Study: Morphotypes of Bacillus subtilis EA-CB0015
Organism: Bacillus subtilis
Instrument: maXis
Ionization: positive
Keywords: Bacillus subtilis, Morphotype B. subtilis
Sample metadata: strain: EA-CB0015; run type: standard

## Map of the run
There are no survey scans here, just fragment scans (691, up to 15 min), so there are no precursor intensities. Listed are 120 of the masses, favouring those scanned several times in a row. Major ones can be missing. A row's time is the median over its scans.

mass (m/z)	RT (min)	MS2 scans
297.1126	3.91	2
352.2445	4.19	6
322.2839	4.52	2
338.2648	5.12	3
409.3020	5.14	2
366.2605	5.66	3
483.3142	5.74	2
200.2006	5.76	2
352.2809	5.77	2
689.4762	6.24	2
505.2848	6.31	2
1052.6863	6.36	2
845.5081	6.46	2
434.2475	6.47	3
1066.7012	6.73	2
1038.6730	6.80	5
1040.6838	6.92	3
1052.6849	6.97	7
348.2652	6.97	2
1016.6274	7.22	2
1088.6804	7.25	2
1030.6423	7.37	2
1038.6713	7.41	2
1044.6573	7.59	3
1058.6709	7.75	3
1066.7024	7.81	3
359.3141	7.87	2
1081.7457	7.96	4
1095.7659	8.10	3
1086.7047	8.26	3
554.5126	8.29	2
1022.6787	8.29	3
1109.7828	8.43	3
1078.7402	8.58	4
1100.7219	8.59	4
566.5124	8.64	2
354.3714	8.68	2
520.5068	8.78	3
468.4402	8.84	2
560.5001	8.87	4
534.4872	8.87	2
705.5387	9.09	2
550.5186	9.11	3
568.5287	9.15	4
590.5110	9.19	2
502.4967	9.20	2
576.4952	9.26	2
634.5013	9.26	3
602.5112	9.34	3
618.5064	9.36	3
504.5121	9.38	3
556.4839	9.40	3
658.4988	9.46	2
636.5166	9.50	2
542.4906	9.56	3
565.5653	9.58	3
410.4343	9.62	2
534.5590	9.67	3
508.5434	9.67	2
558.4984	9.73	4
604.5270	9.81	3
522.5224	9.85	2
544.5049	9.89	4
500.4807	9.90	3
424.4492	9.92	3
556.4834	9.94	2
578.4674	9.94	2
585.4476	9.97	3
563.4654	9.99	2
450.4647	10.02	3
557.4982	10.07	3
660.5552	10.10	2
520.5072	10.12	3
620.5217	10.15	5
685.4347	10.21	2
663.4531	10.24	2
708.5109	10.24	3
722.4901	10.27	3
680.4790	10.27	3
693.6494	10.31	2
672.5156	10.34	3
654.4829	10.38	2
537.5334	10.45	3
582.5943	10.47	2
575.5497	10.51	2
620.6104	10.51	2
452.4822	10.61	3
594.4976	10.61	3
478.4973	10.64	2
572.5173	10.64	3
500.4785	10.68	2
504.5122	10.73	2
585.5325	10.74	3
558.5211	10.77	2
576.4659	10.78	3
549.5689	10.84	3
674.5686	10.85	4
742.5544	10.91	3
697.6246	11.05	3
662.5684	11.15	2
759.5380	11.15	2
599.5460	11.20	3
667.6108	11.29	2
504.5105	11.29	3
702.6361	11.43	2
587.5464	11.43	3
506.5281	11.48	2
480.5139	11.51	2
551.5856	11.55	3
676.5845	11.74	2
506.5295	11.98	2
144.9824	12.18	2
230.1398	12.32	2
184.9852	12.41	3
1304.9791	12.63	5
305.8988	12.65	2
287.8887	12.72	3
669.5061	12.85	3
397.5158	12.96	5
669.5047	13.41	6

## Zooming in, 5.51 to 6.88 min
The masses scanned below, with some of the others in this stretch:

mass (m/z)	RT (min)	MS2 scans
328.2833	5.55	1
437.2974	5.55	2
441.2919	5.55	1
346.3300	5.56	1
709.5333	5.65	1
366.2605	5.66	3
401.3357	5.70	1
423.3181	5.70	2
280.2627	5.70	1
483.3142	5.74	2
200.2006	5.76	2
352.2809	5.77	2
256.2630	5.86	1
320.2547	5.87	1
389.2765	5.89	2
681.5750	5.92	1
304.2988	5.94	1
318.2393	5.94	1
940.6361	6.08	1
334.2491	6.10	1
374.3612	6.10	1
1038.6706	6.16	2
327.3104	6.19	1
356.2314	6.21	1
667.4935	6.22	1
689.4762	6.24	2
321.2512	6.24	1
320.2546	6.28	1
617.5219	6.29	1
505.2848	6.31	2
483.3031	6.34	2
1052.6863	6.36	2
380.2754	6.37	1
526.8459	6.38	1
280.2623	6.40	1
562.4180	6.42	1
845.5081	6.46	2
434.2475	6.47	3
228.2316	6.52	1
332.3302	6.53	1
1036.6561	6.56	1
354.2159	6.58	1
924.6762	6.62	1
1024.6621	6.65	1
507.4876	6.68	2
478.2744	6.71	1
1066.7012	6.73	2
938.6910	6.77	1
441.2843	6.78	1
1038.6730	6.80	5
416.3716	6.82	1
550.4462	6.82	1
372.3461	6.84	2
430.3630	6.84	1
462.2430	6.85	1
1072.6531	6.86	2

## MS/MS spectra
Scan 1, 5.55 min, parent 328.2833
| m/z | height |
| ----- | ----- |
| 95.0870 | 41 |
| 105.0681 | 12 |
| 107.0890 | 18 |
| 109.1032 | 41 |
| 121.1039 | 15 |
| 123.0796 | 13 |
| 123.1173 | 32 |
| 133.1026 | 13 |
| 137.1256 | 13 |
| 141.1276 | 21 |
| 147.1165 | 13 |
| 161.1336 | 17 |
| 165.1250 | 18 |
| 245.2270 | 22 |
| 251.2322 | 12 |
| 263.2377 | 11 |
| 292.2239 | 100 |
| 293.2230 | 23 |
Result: Ion formula C19H38NO3+; adduct and structure open. Much of the strong signal is not assigned to this ion.

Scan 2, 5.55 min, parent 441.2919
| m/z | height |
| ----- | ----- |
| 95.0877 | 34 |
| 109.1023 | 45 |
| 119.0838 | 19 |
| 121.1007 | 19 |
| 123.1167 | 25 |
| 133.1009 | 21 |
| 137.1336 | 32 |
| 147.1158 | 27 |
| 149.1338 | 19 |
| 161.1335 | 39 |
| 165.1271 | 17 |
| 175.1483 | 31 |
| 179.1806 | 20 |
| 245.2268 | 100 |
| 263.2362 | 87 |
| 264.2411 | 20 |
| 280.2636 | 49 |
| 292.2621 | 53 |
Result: Small ions: 161.1335 C12H17+, 149.1338 C11H17+, 137.1336 C10H17+, 109.1023 C8H13+.

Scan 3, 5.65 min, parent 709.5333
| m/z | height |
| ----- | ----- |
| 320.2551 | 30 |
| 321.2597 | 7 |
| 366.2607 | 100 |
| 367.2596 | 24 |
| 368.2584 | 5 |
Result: Ion formula probably C38H74N2NaO8+. Confidence 0.54.
Peak formulas, by exact mass:
  320.2551 C18H35NNaO2+
  366.2607 C19H37NNaO4+

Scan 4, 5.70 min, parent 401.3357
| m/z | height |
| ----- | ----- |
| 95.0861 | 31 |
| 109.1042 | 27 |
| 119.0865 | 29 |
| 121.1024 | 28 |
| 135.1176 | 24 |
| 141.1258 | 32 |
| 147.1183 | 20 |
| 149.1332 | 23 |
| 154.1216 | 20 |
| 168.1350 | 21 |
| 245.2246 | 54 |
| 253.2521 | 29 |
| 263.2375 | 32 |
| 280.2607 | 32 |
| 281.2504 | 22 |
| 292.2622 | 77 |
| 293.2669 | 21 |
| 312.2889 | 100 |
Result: Small ions: 149.1332 C11H17+, 147.1183 C11H15+, 135.1176 C10H15+, 121.1024 C9H13+, 119.0865 C9H11+, 95.0861 C7H11+. Ranked ion formulas (unconfirmed): C22H45N2O4+ 0.29.

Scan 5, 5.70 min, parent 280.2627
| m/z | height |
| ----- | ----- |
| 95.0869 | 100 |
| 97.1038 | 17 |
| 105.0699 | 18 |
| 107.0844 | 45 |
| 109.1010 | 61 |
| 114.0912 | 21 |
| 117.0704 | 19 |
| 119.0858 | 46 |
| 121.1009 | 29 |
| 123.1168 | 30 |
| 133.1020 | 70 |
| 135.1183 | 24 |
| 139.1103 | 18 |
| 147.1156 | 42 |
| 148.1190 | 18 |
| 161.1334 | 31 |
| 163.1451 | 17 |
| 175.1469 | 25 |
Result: Ranked ion formulas (unconfirmed): C18H34NO+ 0.86. Assuming C18H34NO+: assigned ions: 135.1183 C10H15+, 133.1020 C10H13+, 123.1168 C9H15+, 121.1009 C9H13+, 119.0858 C9H11+, 117.0704 C9H9+, 114.0912 C6H12NO+, 109.1010 C8H13+, 107.0844 C8H11+, 105.0699 C8H9+, 95.0869 C7H11+.

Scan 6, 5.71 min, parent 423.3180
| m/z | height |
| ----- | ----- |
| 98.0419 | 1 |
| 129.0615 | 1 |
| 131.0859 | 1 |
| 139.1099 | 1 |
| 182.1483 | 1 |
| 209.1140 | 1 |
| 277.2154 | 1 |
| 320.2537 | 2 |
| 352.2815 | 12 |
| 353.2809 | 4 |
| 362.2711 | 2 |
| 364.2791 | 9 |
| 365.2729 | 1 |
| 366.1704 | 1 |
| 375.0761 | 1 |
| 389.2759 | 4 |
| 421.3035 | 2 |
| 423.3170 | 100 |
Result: Small ions: 131.0859 C10H11+.

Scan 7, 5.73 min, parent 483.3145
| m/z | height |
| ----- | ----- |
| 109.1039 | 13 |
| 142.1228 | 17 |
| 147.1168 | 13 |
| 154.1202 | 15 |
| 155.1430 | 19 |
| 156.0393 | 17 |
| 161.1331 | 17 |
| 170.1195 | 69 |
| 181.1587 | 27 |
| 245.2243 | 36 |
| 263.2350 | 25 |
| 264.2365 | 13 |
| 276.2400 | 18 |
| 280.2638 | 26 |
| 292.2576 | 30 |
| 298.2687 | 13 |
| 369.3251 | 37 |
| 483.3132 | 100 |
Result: Small ions: 170.1195 C9H16NO2+, 161.1331 C12H17+.

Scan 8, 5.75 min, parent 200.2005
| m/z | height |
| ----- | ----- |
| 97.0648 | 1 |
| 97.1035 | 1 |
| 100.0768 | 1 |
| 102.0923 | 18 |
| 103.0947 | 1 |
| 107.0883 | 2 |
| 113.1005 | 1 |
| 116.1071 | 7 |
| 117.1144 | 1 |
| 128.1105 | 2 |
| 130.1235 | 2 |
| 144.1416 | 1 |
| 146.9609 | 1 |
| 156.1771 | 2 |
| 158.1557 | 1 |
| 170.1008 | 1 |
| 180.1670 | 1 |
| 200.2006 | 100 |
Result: C12H26NO+; most likely C12H25NO as [M+H]+. No structure assigned. Confidence 1.00. Class: Fatty Acyls.
Peak formulas, by exact mass:
  97.0648 C6H9O+
  100.0768 C5H10NO+ (loss of C7H16)
  102.0923 C5H12NO+ (loss of C7H14)
  116.1071 C6H14NO+ (loss of C6H12)
  130.1235 C7H16NO+ (loss of C5H10)
  158.1557 C9H20NO+ (loss of C3H6)
  200.2006 C12H26NO+ precursor
Ranked candidates for C12H25NO [M+H]+:
  0.29 N,N-Dimethyldecanamide, CCCCCCCCCC(=O)N(C)C
  0.07 Dodecanamide, CCCCCCCCCCCC(N)=O
  0.64 none of these

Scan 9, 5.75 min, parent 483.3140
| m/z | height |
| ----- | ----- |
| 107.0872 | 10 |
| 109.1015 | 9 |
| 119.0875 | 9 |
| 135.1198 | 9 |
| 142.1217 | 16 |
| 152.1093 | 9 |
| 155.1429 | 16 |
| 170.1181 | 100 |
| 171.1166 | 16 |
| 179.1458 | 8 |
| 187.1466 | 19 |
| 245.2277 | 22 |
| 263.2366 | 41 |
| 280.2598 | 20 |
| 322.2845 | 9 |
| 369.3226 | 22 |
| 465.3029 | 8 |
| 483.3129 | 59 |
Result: Small ions: 109.1015 C8H13+, 107.0872 C8H11+.

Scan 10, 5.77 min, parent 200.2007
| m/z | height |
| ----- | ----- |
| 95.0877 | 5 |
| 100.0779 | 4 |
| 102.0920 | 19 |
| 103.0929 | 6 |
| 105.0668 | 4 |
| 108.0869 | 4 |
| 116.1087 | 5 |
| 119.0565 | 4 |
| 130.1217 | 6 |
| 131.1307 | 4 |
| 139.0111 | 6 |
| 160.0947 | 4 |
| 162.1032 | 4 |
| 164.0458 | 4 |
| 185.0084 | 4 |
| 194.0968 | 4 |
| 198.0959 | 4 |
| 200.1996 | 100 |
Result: C12H26NO+; most likely C12H25NO as [M+H]+. No structure assigned.

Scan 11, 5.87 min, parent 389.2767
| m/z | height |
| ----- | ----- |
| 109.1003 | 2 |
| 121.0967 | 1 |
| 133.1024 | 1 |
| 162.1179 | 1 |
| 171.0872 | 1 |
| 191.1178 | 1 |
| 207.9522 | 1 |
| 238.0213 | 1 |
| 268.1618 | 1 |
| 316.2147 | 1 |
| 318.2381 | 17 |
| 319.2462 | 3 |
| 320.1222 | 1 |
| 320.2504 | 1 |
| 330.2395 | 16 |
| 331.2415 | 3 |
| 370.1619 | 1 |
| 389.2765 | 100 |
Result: Small ions: 133.1024 C10H13+, 121.0967 C4H13N2O2+.

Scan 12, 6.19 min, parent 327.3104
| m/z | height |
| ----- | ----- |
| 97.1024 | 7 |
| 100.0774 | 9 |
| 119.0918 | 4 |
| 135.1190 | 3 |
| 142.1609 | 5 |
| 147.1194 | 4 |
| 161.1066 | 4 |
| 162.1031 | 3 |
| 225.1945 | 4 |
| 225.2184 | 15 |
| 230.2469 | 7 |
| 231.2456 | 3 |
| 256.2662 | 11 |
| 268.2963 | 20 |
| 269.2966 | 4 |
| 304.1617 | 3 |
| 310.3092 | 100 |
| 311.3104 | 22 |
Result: Small ions: 100.0774 C5H10NO+, 97.1024 C7H13+.

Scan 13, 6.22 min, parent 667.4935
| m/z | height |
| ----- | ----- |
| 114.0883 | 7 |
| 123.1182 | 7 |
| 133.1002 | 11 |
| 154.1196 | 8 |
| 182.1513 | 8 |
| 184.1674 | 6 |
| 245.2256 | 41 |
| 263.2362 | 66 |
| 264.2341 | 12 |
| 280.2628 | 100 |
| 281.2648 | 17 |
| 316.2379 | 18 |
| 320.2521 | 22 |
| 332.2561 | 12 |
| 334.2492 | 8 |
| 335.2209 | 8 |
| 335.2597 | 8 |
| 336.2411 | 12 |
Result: Small ions: 123.1182 C9H15+.

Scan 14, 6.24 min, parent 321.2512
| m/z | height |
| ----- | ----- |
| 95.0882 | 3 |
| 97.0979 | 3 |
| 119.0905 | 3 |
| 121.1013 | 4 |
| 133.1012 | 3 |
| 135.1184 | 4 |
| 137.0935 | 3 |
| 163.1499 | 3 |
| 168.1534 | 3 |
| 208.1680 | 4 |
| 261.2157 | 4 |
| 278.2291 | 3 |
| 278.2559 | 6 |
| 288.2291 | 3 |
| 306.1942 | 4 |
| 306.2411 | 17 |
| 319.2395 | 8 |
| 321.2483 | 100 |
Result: No annotation.

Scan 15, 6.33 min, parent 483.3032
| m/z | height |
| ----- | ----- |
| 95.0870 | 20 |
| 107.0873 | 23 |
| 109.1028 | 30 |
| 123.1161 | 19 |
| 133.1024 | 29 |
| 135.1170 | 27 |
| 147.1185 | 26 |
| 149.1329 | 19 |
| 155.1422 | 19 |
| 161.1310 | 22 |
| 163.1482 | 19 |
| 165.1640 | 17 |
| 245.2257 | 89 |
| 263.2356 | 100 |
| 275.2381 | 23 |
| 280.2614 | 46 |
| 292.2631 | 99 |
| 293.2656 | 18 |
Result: Small ions: 149.1329 C11H17+, 133.1024 C10H13+, 109.1028 C8H13+, 95.0870 C7H11+.

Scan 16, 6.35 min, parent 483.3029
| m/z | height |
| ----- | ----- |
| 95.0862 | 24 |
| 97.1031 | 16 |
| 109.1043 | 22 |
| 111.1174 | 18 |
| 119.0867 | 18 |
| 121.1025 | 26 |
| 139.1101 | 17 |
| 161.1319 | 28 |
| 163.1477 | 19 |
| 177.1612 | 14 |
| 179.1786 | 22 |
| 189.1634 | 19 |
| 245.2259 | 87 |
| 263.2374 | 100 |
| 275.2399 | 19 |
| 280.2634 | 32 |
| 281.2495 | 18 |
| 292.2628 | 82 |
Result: Small ions: 121.1025 C9H13+, 119.0867 C9H11+, 111.1174 C8H15+, 95.0862 C7H11+.

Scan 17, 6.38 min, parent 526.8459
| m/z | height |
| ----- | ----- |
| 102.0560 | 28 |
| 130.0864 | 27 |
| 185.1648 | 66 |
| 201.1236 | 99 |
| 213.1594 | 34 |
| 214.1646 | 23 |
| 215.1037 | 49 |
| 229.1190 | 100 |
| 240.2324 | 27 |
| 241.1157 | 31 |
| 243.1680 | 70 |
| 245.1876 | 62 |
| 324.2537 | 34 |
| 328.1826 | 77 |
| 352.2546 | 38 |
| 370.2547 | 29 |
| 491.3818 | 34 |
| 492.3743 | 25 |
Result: Small ions: 102.0560 C4H8NO2+.

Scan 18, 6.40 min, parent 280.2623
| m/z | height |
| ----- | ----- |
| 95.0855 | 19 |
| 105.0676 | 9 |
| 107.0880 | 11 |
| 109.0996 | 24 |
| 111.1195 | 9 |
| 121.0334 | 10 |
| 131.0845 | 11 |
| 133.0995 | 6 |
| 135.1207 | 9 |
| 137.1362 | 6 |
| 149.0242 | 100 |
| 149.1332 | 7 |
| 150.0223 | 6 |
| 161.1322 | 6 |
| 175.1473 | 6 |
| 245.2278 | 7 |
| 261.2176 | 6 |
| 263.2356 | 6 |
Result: Ion formula probably C18H34NO+. Much of the strong signal is not assigned to this ion.

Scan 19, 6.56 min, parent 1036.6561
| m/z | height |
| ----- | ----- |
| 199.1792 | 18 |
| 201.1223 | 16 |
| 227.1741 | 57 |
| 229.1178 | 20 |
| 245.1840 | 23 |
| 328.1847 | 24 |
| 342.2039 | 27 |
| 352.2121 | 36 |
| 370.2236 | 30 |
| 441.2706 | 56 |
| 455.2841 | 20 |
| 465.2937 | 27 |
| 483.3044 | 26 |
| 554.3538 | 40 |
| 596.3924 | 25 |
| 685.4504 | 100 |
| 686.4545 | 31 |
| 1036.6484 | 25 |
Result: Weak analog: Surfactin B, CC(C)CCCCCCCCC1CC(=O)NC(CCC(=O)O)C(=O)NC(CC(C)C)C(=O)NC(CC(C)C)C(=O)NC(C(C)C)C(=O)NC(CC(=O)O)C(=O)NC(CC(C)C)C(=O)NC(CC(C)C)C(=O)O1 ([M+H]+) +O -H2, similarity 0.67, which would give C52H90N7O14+.

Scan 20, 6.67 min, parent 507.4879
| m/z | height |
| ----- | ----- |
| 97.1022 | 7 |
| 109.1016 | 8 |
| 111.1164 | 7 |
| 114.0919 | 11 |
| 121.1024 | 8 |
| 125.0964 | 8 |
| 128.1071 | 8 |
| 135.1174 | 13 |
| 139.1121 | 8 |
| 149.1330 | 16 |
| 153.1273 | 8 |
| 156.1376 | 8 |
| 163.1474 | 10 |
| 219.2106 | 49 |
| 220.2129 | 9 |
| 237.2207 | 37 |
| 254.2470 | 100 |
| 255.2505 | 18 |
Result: Ion formula C32H63N2O2+; adduct and structure open. Confidence 0.91.
Peak formulas, by exact mass:
  97.1022 C7H13+
  109.1016 C8H13+
  111.1164 C8H15+
  114.0919 C6H12NO+
  121.1024 C9H13+
  125.0964 C8H13O+
  128.1071 C7H14NO+
  135.1174 C10H15+
  139.1121 C9H15O+
  149.1330 C11H17+
  153.1273 C10H17O+
  156.1376 C9H18NO+
  163.1474 C12H19+
  219.2106 C16H27+
  237.2207 C16H29O+
  254.2470 C16H32NO+

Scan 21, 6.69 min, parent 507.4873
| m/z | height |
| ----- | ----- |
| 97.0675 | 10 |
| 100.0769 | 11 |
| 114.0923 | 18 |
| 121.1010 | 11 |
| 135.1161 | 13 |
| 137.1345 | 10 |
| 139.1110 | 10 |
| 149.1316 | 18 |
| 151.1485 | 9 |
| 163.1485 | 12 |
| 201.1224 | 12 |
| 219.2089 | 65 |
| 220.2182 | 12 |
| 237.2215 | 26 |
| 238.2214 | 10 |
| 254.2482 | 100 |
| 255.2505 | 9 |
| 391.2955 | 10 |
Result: Ion formula C32H63N2O2+; adduct and structure open. Confidence 0.91.
Peak formulas, by exact mass:
  100.0769 C5H10NO+
  114.0923 C6H12NO+
  121.1010 C9H13+
  135.1161 C10H15+
  139.1110 C9H15O+
  149.1316 C11H17+
  151.1485 C11H19+
  163.1485 C12H19+
  219.2089 C11H27N2O2+
  237.2215 C16H29O+
  254.2482 C16H32NO+

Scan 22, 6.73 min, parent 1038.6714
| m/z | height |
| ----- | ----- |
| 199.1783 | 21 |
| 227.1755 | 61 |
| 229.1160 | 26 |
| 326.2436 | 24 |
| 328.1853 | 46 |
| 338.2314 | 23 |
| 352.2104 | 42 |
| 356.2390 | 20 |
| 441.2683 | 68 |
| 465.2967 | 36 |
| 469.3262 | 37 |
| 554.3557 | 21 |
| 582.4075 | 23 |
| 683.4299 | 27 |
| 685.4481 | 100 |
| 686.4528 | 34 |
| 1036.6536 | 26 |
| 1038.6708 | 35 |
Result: Ion formula probably C52H92N7O14+. Confidence 0.53.
Peak formulas, by exact mass:
  227.1755 C12H23N2O2+
  229.1160 C5H17N4O6+
  1038.6708 C52H92N7O14+ precursor

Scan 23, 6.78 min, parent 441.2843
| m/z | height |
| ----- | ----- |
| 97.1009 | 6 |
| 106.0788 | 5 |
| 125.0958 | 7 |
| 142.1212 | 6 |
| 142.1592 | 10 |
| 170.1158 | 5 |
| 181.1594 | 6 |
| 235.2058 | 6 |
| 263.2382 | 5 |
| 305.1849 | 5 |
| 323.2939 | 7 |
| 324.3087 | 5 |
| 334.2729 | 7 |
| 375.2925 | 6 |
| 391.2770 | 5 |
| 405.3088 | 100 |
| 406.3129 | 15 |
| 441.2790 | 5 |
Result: Neutral losses: HCl to 405.3088. Small ions: 142.1592 C9H20N+, 97.1009 C7H13+.

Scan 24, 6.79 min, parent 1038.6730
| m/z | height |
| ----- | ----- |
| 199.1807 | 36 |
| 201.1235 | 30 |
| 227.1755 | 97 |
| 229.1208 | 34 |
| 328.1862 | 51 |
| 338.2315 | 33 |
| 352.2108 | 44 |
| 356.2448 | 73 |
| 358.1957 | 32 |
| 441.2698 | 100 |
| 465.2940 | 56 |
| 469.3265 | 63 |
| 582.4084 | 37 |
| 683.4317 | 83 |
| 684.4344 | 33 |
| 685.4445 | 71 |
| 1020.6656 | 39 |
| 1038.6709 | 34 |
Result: Ion formula probably C52H92N7O14+. Confidence 0.53.
Peak formulas, by exact mass:
  199.1807 C11H23N2O+
  201.1235 C9H17N2O3+
  227.1755 C12H23N2O2+
  1020.6656 C52H90N7O13+ (loss of H2O)
  1038.6709 C52H92N7O14+ precursor

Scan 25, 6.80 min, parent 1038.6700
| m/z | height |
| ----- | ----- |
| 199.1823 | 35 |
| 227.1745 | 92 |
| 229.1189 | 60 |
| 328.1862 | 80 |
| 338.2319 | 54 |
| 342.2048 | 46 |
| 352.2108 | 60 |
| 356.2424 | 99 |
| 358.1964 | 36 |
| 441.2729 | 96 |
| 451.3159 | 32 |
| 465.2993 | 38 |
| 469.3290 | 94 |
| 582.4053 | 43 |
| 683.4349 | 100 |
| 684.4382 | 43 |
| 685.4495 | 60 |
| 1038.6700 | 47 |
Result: Ion formula probably C52H92N7O14+. Confidence 0.53.
Peak formulas, by exact mass:
  199.1823 C11H23N2O+
  1038.6700 C52H92N7O14+ precursor

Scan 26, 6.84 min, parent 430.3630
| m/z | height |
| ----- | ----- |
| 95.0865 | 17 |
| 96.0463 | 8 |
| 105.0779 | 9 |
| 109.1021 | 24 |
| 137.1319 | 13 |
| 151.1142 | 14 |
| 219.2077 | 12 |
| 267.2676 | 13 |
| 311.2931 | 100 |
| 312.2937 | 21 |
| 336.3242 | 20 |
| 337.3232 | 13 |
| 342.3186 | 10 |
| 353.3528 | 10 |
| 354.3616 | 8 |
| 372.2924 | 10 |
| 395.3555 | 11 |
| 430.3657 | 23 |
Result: Small ions: 109.1021 C8H13+, 95.0865 C7H11+.

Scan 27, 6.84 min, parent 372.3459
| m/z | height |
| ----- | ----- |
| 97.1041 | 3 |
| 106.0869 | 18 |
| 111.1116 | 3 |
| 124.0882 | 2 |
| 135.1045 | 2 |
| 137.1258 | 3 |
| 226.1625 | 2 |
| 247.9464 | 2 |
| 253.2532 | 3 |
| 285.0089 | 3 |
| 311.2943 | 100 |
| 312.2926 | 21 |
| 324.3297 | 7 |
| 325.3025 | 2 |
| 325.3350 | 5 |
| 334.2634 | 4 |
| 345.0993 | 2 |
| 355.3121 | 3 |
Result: C22H46NO3+; most likely C22H45NO3 as [M+H]+. No structure assigned. Confidence 0.92. Class: Fatty Acyls.
Peak formulas, by exact mass:
  106.0869 C4H12NO2+
  311.2943 C20H39O2+ (loss of C2H7NO)
  312.2926 C19H38NO2+ (loss of C3H8O)
  324.3297 C21H42NO+ (loss of CH4O2)
Ranked candidates for C22H45NO3 [M+H]+:
  0.07 N,N-bis(2-hydroxyethyl)octadecanamide, CCCCCCCCCCCCCCCCCC(=O)N(CCO)CCO
  0.06 2-(2-aminoethoxy)ethyl octadecanoate, CCCCCCCCCCCCCCCCCC(=O)OCCOCCN
  0.04 2-(2-hydroxyethylamino)ethyl octadecanoate, CCCCCCCCCCCCCCCCCC(=O)OCCNCCO
  0.83 none of these

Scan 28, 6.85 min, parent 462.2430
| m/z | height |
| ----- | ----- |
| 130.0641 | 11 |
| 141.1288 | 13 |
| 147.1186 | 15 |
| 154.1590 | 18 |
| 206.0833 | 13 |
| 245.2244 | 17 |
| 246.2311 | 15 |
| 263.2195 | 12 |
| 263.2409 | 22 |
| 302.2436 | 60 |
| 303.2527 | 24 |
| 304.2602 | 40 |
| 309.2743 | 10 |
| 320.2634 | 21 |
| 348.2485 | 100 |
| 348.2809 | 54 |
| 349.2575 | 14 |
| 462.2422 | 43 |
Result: Small ions: 154.1590 C10H20N+, 141.1288 C9H17O+.

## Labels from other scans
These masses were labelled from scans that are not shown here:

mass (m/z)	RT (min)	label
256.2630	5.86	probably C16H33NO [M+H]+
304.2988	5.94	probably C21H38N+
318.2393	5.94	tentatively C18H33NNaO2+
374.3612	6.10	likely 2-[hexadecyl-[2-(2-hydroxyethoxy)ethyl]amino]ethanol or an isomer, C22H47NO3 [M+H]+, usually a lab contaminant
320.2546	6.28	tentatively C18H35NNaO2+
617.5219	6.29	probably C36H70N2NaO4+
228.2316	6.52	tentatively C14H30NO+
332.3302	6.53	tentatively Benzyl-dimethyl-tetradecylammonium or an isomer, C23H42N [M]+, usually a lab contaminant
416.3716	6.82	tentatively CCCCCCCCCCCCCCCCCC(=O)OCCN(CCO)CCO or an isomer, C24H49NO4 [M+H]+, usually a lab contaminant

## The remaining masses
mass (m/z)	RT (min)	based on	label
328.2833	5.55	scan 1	probably C19H38NO3+ (the spectrum may be mixed)
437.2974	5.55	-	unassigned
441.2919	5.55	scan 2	unassigned
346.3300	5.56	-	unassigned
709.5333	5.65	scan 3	tentatively C38H74N2NaO8+
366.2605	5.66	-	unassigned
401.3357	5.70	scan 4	unassigned
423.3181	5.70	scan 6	unassigned
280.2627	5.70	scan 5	unassigned
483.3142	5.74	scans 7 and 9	unassigned
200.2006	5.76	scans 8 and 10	probably C12H25NO [M+H]+
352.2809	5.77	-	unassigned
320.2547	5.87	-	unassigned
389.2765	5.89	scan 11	unassigned
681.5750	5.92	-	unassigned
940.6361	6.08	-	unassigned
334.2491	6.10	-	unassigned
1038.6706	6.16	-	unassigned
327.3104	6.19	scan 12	unassigned
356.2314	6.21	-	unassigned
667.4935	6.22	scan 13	unassigned
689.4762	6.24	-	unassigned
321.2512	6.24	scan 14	unassigned
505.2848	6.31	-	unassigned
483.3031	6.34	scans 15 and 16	unassigned
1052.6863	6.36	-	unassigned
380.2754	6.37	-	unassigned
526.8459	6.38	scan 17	unassigned
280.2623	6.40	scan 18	tentatively C18H34NO+ (the spectrum may be mixed)
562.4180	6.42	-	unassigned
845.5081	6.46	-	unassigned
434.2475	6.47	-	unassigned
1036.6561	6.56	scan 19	unassigned
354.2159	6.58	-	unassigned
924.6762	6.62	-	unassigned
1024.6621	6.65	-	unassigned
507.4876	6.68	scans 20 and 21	C32H63N2O2+
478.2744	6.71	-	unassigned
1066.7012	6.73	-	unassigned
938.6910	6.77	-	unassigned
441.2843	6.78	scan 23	unassigned
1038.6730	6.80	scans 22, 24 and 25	tentatively C52H92N7O14+
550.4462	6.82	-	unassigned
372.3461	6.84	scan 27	probably C22H45NO3 [M+H]+
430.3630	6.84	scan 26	unassigned
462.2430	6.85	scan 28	unassigned
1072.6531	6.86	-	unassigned